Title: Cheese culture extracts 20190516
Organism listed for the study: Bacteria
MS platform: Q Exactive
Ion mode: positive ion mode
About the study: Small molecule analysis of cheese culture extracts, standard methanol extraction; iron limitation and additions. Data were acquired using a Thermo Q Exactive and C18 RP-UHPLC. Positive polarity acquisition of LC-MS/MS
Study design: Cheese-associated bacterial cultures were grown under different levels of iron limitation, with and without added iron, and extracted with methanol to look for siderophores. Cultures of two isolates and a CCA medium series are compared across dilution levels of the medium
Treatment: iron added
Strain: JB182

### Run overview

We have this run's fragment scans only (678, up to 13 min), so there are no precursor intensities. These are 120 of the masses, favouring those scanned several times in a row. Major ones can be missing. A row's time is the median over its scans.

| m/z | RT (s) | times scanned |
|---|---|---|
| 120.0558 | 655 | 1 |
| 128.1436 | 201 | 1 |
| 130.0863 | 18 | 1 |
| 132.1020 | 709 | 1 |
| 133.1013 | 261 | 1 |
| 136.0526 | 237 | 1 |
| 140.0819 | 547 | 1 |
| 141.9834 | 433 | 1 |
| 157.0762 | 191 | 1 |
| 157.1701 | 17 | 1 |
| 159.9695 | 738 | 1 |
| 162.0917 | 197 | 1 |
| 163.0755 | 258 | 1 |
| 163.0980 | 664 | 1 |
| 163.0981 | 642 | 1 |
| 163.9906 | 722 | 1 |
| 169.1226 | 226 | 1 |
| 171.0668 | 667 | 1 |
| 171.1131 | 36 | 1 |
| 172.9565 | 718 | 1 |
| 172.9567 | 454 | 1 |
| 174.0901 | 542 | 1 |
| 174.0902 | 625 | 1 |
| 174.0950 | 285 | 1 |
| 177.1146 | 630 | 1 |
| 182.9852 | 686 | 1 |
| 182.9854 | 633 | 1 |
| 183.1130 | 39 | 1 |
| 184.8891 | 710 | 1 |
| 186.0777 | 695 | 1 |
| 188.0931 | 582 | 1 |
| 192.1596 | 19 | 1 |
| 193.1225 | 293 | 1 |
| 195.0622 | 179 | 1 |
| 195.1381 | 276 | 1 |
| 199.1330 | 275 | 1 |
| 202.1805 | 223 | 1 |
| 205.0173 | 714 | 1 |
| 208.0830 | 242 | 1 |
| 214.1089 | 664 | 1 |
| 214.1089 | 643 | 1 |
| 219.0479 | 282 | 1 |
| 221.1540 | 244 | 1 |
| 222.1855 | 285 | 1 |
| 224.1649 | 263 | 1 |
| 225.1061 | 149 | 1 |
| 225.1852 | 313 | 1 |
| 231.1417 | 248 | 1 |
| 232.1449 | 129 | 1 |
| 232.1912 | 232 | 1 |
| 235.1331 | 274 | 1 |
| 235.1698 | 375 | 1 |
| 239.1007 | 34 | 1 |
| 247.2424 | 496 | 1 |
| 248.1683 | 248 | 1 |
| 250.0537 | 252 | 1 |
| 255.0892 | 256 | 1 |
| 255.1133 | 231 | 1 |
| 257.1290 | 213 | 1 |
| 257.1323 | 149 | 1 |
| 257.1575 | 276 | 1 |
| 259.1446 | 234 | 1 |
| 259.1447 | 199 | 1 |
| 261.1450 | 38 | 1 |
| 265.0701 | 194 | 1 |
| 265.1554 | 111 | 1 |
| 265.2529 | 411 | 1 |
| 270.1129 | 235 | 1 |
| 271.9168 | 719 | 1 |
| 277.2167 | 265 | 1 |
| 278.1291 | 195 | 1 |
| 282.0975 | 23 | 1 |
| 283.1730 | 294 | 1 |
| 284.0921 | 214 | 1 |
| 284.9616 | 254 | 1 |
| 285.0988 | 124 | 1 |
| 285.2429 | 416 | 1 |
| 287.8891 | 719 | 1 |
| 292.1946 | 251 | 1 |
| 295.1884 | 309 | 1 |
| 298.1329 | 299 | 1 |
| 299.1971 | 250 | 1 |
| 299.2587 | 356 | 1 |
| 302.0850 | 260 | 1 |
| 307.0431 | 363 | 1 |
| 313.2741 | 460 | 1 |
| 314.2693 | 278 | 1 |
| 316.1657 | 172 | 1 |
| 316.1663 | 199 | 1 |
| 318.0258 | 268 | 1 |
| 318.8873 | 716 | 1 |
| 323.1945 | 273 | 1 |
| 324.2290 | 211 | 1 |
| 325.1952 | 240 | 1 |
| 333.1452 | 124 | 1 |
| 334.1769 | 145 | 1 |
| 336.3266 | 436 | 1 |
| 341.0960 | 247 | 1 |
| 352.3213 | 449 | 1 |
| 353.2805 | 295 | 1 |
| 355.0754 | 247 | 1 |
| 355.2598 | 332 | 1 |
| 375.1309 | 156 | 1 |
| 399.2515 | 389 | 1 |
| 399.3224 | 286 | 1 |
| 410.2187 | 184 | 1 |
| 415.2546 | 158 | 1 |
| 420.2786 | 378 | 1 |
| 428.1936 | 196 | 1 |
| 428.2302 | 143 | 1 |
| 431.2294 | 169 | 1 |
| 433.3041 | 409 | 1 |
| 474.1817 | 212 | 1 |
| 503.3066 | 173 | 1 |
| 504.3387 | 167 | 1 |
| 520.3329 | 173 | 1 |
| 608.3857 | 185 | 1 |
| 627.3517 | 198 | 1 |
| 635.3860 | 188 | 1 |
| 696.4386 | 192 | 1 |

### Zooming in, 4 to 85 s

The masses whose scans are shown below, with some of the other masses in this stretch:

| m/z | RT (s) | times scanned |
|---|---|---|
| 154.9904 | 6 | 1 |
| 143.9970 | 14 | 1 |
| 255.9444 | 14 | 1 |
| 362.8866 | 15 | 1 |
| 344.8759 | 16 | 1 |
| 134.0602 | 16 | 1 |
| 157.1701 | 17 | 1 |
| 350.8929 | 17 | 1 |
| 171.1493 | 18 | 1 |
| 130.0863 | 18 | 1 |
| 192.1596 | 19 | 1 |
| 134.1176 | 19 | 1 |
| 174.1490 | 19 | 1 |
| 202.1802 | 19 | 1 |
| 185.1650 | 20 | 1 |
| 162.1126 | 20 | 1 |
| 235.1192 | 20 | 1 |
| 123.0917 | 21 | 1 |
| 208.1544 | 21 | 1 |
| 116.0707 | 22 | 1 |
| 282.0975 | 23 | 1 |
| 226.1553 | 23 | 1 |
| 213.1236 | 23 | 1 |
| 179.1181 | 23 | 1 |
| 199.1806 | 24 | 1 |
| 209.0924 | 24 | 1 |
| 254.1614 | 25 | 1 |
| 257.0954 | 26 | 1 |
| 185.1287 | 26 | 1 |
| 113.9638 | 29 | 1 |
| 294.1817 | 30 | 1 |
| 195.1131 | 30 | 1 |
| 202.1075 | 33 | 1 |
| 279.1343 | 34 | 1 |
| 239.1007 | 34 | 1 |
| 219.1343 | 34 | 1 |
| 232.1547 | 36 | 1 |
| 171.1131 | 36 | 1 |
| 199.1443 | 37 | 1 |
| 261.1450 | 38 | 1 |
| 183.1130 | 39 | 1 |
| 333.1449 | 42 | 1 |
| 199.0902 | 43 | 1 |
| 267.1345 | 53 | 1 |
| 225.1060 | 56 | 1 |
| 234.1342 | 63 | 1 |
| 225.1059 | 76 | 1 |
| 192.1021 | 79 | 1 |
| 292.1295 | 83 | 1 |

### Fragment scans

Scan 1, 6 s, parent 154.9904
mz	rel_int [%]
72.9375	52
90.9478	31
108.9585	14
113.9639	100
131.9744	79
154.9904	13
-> Likely inorganic or metal-containing ion.

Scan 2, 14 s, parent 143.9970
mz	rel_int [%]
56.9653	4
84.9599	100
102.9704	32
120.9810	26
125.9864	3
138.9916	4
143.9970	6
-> Likely inorganic or metal-containing ion.

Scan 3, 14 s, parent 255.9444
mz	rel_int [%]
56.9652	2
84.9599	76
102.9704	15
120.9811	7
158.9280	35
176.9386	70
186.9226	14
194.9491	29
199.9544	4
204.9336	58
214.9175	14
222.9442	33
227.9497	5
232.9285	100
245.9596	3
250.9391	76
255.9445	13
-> Likely inorganic or metal-containing ion.

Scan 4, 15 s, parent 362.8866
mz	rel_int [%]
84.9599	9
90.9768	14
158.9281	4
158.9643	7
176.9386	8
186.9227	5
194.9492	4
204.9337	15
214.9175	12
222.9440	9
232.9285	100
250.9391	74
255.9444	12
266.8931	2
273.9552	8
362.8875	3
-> Likely inorganic or metal-containing ion.

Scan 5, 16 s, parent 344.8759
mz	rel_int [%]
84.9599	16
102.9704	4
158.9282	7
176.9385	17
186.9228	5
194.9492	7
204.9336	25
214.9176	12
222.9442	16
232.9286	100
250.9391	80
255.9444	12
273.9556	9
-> Likely inorganic or metal-containing ion.

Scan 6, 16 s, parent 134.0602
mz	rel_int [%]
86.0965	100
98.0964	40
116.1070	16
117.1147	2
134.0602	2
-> No confident formula. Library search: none.

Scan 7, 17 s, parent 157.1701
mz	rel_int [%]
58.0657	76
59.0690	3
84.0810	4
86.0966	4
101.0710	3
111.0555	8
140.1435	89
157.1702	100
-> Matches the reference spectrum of 4-Amino-2,2,6,6-tetramethylpyridine. Formula C9H20N2, ion [M+H]+, structure CC1(C)CC(N)CC(C)(C)N1. Isomers are not excluded. (Organoheterocyclic compounds > Piperidines)

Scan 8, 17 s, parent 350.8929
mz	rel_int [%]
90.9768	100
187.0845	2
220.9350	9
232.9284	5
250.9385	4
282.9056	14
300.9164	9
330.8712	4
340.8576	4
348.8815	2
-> Likely inorganic or metal-containing ion.

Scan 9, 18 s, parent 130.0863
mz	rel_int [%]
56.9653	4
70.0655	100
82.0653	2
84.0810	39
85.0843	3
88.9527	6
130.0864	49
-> Ion formula C6H12NO2+; adduct and structure open. Class: Carboxylic acids and derivatives.

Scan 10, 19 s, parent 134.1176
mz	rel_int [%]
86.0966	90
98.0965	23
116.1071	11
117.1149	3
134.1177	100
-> Likely formula C6H15NO2 ([M+H]+, ion C6H16NO2+). Class: Organonitrogen compounds.
Structure candidates for C6H15NO2 [M+H]+, most likely first: Diisopropanolamine, CC(O)CNCC(C)O (0.09); 2-(propylamino)propane-1,1-diol, CCCNC(C)C(O)O (0.03); not listed (0.88)

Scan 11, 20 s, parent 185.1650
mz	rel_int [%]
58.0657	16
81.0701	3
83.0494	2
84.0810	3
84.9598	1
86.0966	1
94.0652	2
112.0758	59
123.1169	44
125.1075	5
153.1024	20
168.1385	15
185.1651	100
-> Ion formula C10H21N2O+; adduct and structure open.

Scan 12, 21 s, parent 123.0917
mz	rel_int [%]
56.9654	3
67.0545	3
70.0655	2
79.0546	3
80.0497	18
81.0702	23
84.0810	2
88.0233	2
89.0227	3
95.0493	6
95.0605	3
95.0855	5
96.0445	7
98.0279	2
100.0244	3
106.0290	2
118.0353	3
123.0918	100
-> Mass differences fit C2H4 to 95.0605. Likely formula C7H10N2 ([M+H]+, ion C7H11N2+).
Structure candidates for C7H10N2 [M+H]+, most likely first: 3,4-diazatricyclo[4.2.1.02,5]non-3-ene, C1CC2CC1C1N=NC21 (0.08); 8-methyl-1,6-dihydro-1,3-diazocine, CC1=CCC=CN=CN1 (0.03); not listed (0.89)

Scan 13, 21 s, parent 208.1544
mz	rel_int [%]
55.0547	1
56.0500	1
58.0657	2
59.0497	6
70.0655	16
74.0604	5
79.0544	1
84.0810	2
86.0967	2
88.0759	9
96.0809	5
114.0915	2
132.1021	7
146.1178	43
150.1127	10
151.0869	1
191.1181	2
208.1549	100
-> Ion formula C9H22NO4+; adduct and structure open.

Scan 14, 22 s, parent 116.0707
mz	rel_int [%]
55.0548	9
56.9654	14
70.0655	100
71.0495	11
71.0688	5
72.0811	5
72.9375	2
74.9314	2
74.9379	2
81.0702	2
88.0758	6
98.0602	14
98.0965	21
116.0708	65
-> Ion formula C5H10NO2+; adduct and structure open. May be an in-source fragment.

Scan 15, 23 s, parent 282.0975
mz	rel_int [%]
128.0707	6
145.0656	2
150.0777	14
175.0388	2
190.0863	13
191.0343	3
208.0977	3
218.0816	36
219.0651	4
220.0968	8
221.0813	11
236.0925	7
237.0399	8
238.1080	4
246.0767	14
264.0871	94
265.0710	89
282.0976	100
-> Ion formula C13H16NO6+; adduct and structure open.

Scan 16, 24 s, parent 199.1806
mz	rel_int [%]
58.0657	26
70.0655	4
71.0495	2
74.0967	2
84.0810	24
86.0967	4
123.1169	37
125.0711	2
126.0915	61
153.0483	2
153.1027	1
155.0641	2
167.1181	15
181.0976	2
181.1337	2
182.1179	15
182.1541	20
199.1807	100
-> Mass differences fit NH3 to 182.1541. Likely N-(2,2,6,6-tetramethylpiperidin-4-yl)acetamide, CC(=O)NC1CC(C)(C)NC(C)(C)C1 (C11H22N2O, [M+H]+). Class: Piperidines.
Structure candidates for C11H22N2O [M+H]+, most likely first: N-(2,2,6,6-tetramethylpiperidin-4-yl)acetamide, CC(=O)NC1CC(C)(C)NC(C)(C)C1 (0.74); not listed (0.26)

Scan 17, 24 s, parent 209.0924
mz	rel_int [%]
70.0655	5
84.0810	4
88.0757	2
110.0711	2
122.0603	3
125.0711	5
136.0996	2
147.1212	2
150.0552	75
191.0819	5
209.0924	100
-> Likely formula C10H12N2O3 ([M+H]+, ion C10H13N2O3+).

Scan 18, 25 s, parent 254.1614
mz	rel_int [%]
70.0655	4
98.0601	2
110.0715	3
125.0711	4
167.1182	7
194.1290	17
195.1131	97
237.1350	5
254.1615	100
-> [M+H]+ of C11H19N5O2; a weak lead is Verpacamide A, NC(N)=NCCCC1NC(=O)C2CCCN2C1=O or something close to it. Class: Carboxylic acids and derivatives.

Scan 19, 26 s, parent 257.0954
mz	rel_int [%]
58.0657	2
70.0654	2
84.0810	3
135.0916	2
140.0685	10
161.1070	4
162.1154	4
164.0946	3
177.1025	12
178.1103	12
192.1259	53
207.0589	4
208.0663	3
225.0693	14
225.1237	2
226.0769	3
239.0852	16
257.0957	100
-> Mass differences fit H2O to 239.0852, CH4O to 225.0693. Formula candidates: C11H17N2O3S+, score 0.78. The first would be C11H16N2O3S as [M+H]+. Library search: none.

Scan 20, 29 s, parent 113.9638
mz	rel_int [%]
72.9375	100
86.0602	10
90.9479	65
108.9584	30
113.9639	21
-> Reads as iron adduct ion (FeC2H4NO+).

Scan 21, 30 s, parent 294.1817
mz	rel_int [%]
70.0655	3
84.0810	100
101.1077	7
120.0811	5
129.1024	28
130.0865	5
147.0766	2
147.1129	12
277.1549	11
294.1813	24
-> Mass differences fit NH3 to 277.1549. [M+H]+ of C15H23N3O3; a weak lead is Lysylphenylalanine, NCCCCC(N)C(=O)NC(Cc1ccccc1)C(=O)O or something close to it. Class: Carboxylic acids and derivatives.
Structure candidates for C15H23N3O3 [M+H]+, most likely first: Lysylphenylalanine, NCCCCC(N)C(=O)NC(Cc1ccccc1)C(=O)O (0.44); phenylalanyllysine, NCCCCC(NC(=O)C(N)Cc1ccccc1)C(=O)O (0.06); not listed (0.50)

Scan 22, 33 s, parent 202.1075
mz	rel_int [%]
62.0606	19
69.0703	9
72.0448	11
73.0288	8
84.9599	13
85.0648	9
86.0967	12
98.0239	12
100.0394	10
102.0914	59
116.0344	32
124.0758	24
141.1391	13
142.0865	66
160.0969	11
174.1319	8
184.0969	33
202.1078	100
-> Ion formula C9H16NO4+; adduct and structure open.

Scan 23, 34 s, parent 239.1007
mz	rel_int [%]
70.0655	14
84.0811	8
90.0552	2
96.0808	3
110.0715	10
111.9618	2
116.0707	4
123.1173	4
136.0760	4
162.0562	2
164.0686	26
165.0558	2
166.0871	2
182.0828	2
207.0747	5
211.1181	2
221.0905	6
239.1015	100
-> Ion formula C9H16N2NaO4+; adduct and structure open. This ion alone may not settle the call.

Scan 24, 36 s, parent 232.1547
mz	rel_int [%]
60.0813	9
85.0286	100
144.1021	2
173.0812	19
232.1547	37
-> Ion formula C11H22NO4+; adduct and structure open. Class: Fatty Acyls.

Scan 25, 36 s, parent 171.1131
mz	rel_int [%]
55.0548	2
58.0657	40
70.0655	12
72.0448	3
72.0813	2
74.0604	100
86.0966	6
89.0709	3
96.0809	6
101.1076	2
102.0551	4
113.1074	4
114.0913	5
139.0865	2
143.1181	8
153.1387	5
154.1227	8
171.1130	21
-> Ion formula C8H15N2O2+; adduct and structure open.

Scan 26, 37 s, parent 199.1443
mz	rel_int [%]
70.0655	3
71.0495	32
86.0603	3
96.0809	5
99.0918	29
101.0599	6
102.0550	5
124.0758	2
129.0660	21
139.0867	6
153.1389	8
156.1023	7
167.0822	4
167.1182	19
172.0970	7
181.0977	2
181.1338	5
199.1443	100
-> Ion formula C10H19N2O2+; adduct and structure open.

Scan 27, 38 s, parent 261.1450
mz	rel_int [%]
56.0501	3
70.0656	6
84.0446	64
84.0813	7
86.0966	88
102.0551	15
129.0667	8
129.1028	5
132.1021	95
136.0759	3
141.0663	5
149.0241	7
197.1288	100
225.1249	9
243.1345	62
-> Mass differences fit H2O to 243.1345, CH2O2 + H2O to 197.1288, C5H7NO3 to 132.1021. [M+H]+ of C11H20N2O5; a weak lead is Glu-Leu, CC(C)CC(NC(=O)C(N)CCC(=O)O)C(=O)O or something close to it. Class: Carboxylic acids and derivatives.
Structure candidates for C11H20N2O5 [M+H]+, most likely first: Glu-Leu, CC(C)CC(NC(=O)C(N)CCC(=O)O)C(=O)O (0.35); glutamylisoleucine, CCC(C)C(NC(=O)C(N)CCC(=O)O)C(=O)O (0.04); not listed (0.61)

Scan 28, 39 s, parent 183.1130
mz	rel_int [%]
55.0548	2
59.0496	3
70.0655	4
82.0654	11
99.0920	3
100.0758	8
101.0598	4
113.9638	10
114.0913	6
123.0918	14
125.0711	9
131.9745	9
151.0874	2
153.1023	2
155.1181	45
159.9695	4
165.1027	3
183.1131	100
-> Ion formula C9H15N2O2+; adduct and structure open.

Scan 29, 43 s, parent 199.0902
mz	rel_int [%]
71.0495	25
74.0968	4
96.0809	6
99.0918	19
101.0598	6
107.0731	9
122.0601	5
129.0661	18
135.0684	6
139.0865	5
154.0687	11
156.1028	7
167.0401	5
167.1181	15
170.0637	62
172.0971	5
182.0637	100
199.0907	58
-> Likely formula C9H14N2OS ([M+H]+, ion C9H15N2OS+).

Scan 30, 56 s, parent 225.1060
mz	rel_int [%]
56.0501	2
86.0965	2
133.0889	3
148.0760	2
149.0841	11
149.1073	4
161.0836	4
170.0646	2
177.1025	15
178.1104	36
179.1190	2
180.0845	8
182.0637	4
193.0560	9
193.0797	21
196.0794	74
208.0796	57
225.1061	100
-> Likely formula C11H16N2OS ([M+H]+, ion C11H17N2OS+).

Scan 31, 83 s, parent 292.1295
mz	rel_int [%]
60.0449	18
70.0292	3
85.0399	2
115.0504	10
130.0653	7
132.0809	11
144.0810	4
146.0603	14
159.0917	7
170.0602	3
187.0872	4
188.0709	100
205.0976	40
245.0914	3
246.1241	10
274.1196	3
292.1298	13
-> Mass differences fit CH2O2 to 246.1241. Likely NC(CO)C(=O)NC(Cc1c[nH]c2ccccc12)C(=O)O or a close isomer (C14H17N3O4, [M+H]+). Class: Carboxylic acids and derivatives.

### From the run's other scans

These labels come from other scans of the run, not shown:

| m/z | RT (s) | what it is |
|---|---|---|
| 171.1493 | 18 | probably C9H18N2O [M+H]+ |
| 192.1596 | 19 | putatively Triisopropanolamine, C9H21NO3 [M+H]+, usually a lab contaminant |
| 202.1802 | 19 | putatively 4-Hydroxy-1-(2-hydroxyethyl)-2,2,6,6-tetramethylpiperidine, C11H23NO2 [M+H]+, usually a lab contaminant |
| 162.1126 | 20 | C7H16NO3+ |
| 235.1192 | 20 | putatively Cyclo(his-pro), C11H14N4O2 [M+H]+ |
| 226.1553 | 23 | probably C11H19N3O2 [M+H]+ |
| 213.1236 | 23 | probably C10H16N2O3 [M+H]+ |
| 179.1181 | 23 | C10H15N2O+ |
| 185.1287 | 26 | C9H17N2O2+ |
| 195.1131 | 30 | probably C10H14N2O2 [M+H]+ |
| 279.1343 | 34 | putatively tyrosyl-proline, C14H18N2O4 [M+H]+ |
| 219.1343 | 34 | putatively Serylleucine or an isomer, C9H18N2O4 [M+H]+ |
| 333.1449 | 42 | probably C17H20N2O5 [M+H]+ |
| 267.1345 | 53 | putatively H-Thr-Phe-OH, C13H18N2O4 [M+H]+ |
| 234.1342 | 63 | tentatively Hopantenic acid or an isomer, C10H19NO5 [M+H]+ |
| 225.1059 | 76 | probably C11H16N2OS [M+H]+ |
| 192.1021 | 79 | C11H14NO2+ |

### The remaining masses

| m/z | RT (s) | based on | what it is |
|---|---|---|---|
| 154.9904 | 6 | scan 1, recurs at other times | probably an inorganic or metal-containing ion (perhaps background, or a peak's tail) |
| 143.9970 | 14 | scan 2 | probably an inorganic or metal-containing ion |
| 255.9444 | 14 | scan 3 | probably an inorganic or metal-containing ion |
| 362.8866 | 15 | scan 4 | probably an inorganic or metal-containing ion |
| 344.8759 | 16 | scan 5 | probably an inorganic or metal-containing ion |
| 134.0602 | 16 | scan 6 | unknown |
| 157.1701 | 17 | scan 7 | putatively 4-Amino-2,2,6,6-tetramethylpyridine, C9H20N2 [M+H]+, usually a lab contaminant |
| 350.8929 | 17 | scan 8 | probably an inorganic or metal-containing ion |
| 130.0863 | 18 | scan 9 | C6H12NO2+ |
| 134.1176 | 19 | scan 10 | probably C6H15NO2 [M+H]+ |
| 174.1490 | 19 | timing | probably [M+H-H2O]+ of the molecule that gives 192.1596 (putatively Triisopropanolamine), usually a lab contaminant |
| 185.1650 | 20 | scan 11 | C10H21N2O+ |
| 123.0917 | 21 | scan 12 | probably C7H10N2 [M+H]+ |
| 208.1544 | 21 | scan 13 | C9H22NO4+ |
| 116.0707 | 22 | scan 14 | C5H10NO2+ |
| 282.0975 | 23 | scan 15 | C13H16NO6+ |
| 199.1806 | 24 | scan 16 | likely N-(2,2,6,6-tetramethylpiperidin-4-yl)acetamide, C11H22N2O [M+H]+, usually a lab contaminant |
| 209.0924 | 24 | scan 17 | probably C10H12N2O3 [M+H]+ |
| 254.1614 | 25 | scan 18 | tentatively Verpacamide A or an isomer, C11H19N5O2 [M+H]+ |
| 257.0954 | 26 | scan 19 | unknown |
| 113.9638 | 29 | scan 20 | probably an iron adduct ion |
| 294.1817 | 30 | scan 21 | tentatively Lysylphenylalanine or an isomer, C15H23N3O3 [M+H]+ |
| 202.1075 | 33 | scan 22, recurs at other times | C9H16NO4+ (perhaps background, or a peak's tail) |
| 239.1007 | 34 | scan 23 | probably C9H16N2NaO4+ |
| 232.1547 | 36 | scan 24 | C11H22NO4+ |
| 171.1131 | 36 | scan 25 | C8H15N2O2+ |
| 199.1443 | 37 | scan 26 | C10H19N2O2+ |
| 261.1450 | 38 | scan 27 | tentatively Glu-Leu or an isomer, C11H20N2O5 [M+H]+ |
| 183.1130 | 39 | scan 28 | C9H15N2O2+ |
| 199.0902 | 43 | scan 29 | probably C9H14N2OS [M+H]+ |
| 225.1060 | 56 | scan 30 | probably C11H16N2OS [M+H]+ |
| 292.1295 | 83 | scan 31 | likely NC(CO)C(=O)NC(Cc1c[nH]c2ccccc12)C(=O)O or an isomer, C14H17N3O4 [M+H]+ |

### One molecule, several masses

- At 19 s, 2 masses probably come from one molecule, putatively Triisopropanolamine (C9H21NO3), usually a lab contaminant: 192.1596 [M+H]+ and 174.1490 [M+H-H2O]+.